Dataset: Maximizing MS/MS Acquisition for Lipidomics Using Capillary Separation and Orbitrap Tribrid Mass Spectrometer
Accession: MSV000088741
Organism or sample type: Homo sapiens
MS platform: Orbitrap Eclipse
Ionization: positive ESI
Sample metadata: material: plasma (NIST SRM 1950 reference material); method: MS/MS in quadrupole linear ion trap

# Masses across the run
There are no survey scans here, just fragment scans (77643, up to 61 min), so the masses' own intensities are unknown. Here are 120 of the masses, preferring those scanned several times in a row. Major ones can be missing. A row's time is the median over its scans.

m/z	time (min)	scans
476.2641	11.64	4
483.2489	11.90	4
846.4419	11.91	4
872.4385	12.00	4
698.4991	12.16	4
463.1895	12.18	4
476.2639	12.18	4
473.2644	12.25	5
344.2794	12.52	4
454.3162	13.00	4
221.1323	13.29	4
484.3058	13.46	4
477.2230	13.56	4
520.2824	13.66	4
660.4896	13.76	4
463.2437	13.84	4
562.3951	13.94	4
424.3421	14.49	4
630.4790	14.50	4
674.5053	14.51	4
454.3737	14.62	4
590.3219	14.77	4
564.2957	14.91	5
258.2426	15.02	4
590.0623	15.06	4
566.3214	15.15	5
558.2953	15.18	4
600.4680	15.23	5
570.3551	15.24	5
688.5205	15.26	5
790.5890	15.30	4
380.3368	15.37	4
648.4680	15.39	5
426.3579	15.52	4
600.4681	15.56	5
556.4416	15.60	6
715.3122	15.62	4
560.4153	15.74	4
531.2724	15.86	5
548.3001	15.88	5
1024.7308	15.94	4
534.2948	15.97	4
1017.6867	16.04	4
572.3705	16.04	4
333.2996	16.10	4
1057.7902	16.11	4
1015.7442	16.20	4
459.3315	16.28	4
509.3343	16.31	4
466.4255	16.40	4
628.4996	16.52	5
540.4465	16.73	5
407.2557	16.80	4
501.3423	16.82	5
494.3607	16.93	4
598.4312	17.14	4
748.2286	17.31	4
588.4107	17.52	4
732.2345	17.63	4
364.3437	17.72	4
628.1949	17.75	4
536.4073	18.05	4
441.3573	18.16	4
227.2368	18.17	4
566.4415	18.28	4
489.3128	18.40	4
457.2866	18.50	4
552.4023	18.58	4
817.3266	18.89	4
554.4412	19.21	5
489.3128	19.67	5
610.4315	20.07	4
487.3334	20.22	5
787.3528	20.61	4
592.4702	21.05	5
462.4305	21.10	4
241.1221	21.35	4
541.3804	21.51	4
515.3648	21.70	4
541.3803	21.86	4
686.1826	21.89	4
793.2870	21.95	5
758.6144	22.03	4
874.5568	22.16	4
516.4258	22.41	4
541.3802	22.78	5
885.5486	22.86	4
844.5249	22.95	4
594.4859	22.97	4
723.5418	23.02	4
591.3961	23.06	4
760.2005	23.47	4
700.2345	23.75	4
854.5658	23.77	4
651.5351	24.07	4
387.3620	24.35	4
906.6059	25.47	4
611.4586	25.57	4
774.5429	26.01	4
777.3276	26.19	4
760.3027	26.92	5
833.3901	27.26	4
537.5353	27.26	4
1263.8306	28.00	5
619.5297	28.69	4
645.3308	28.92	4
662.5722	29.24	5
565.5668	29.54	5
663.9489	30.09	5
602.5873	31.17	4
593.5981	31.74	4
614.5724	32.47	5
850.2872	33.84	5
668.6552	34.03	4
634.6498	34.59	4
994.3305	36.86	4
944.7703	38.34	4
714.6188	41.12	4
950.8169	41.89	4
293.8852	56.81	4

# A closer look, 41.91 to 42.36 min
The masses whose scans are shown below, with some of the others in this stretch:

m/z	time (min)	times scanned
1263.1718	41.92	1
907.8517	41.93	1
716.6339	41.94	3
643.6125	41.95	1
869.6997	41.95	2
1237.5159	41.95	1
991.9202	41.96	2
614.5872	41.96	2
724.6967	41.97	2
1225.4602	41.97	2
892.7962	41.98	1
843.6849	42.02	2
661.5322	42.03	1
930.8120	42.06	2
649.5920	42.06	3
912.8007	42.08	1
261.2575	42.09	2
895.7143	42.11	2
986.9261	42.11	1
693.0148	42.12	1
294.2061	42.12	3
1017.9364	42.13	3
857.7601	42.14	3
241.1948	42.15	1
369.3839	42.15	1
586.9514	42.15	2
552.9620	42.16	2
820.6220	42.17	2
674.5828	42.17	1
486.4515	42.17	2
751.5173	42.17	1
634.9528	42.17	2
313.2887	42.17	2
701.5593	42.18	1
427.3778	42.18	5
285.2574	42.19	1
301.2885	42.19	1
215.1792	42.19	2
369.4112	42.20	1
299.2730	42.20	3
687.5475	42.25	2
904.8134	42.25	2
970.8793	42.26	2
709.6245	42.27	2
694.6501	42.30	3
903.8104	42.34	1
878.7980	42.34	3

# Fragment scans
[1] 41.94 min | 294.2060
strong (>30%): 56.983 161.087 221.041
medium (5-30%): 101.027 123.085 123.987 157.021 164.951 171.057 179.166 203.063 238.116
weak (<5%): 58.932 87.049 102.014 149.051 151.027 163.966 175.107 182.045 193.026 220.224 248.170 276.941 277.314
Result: Tentative composition C17H28NO3+. A better scan would help confirm this. Some main peaks are unassigned, so the spectrum may be mixed.

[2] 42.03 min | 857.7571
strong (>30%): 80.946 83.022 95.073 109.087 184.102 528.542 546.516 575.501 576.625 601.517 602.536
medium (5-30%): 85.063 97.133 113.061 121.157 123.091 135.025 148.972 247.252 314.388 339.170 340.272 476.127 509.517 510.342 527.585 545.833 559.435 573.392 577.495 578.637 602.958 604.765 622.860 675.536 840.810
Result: Tentative composition C55H101O6+. A better scan would help confirm this. Some main peaks are unassigned, so the spectrum may be mixed.

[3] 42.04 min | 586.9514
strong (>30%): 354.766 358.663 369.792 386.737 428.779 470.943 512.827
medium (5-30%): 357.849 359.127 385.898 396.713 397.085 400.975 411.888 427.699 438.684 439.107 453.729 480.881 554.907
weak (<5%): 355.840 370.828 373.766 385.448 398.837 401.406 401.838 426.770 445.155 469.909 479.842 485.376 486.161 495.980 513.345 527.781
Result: Reads as inorganic or metal-containing ion. (p = 0.65)

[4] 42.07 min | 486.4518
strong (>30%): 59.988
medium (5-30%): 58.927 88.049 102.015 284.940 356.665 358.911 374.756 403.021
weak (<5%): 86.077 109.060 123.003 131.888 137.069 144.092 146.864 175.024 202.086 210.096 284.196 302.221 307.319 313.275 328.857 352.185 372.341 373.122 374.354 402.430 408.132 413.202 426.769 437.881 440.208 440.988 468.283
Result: Tentative composition C29H60NO4+. Some main peaks are unassigned, so the spectrum may be mixed.

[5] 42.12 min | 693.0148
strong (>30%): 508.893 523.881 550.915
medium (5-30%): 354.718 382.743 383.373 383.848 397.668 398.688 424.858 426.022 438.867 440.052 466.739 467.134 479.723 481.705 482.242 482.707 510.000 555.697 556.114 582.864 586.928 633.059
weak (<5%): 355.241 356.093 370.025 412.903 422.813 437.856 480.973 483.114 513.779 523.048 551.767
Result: Reads as inorganic or metal-containing ion. (p = 0.65)

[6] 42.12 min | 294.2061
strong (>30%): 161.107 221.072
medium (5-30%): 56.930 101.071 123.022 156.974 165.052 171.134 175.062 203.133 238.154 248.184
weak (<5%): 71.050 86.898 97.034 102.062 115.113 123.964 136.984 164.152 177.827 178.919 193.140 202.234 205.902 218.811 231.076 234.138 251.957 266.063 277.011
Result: Composition C17H28NO3+; not identified further. A better scan would help confirm this. Some main peaks are unassigned, so the spectrum may be mixed.

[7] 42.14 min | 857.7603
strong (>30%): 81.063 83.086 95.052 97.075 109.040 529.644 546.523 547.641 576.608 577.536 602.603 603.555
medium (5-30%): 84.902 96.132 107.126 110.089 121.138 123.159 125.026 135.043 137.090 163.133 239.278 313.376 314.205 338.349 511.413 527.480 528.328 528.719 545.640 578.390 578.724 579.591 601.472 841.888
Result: Tentative composition C55H101O6+. A better scan would help confirm this. Some main peaks are unassigned, so the spectrum may be mixed.

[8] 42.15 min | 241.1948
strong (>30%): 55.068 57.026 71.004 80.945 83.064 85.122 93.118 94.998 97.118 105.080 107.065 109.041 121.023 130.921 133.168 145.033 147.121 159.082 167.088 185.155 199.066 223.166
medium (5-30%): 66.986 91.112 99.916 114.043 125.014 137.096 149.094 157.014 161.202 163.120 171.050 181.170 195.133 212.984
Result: Not annotated.

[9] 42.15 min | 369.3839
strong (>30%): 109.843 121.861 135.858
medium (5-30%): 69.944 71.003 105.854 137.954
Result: Tentative composition C23H49N2O+. Some main peaks are unassigned, so the spectrum may be mixed.

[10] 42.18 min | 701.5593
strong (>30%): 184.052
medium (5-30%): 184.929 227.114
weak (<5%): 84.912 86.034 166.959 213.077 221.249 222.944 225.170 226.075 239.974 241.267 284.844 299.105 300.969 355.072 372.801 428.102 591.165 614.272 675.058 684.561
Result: Tentative composition C39H78N2O6P+. (p = 0.54).
Peak assignments:
  227.114: C7H20N2O4P+

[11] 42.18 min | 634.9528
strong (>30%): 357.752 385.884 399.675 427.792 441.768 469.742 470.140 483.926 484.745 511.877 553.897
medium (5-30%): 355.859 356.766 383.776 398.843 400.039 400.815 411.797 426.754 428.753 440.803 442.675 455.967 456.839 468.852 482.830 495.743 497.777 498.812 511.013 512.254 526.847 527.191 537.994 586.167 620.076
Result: Reads as inorganic or metal-containing ion. (p = 0.65)

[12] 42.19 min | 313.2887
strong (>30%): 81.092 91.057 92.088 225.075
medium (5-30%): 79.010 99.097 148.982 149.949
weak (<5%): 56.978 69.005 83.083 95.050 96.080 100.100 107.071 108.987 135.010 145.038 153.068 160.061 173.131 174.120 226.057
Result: Tentative composition C23H37+. May be an in-source fragment. Some main peaks are unassigned, so the spectrum may be mixed.

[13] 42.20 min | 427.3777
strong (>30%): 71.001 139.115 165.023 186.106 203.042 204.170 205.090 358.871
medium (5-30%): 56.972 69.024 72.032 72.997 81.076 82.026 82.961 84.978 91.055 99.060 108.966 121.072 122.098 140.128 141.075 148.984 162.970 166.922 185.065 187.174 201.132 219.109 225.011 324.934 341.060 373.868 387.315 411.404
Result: Composition C26H51O4+; not identified further. A better scan would help confirm this. Some main peaks are unassigned, so the spectrum may be mixed.

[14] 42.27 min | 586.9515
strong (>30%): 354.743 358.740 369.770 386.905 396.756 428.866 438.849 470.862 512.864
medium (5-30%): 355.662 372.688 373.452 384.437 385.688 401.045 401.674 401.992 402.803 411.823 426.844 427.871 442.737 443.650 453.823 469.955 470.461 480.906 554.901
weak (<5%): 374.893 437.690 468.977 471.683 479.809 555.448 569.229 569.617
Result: Reads as inorganic or metal-containing ion. (p = 0.65)

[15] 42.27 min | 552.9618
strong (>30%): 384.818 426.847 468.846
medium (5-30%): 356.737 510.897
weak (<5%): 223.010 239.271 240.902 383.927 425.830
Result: Reads as inorganic or metal-containing ion. (p = 0.65)

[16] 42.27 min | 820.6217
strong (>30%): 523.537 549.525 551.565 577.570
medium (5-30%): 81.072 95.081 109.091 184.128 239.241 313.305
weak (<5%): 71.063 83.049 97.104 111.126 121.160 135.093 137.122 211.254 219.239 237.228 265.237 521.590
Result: Tentative composition C48H87NO7P+. (p = 0.58). Class: Glycerophospholipids.
Peak assignments:
  577.570: C42H73+
  549.525: C39H67N+•

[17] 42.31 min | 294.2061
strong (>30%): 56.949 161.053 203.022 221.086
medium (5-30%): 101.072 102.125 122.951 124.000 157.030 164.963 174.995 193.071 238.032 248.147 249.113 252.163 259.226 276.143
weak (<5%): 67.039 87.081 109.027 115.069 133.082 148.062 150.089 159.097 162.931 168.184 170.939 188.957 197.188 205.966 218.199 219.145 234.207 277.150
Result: Tentative composition C17H28NO3+. Some main peaks are unassigned, so the spectrum may be mixed.

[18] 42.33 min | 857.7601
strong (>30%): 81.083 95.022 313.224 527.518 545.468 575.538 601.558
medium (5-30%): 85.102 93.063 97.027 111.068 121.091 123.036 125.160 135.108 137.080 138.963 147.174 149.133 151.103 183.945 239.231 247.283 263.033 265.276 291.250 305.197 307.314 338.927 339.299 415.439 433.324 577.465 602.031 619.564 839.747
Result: Tentative composition C55H101O6+.

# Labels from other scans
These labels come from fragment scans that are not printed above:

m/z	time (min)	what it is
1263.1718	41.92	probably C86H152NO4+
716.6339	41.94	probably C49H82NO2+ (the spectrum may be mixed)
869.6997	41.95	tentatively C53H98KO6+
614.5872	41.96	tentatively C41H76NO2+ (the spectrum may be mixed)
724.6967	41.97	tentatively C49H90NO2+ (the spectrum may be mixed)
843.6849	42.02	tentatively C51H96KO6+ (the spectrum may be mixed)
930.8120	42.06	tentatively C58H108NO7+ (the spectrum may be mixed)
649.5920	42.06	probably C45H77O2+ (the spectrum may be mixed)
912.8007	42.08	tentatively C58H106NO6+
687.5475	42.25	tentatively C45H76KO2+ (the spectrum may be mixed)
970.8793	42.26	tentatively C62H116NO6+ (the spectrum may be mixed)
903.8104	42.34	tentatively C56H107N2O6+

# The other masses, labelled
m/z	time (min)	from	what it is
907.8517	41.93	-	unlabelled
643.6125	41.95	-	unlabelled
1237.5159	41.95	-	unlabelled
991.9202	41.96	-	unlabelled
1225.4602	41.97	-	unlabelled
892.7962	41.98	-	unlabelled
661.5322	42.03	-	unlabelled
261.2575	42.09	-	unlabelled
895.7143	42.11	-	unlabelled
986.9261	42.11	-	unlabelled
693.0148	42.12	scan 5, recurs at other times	probably an inorganic or metal-containing ion (perhaps background, or a peak's tail)
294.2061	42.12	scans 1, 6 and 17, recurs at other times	tentatively C17H28NO3+ (the spectrum may be mixed) (perhaps background, or a peak's tail)
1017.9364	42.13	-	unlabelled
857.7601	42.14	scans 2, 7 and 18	tentatively C55H101O6+ (the spectrum may be mixed)
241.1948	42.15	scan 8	unlabelled
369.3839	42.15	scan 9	tentatively C23H49N2O+ (the spectrum may be mixed)
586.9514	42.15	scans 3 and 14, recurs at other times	probably an inorganic or metal-containing ion (perhaps background, or a peak's tail)
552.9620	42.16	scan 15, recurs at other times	probably an inorganic or metal-containing ion (perhaps background, or a peak's tail)
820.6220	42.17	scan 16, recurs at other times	tentatively C48H87NO7P+ (perhaps background, or a peak's tail)
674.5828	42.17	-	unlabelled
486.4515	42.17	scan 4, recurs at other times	tentatively C29H60NO4+ (the spectrum may be mixed) (perhaps background, or a peak's tail)
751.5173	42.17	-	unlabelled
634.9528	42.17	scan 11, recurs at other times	probably an inorganic or metal-containing ion (perhaps background, or a peak's tail)
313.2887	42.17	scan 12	tentatively C23H37+ (the spectrum may be mixed)
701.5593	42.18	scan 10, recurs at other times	tentatively C39H78N2O6P+ (perhaps background, or a peak's tail)
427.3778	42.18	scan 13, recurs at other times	probably C26H51O4+ (the spectrum may be mixed) (perhaps background, or a peak's tail)
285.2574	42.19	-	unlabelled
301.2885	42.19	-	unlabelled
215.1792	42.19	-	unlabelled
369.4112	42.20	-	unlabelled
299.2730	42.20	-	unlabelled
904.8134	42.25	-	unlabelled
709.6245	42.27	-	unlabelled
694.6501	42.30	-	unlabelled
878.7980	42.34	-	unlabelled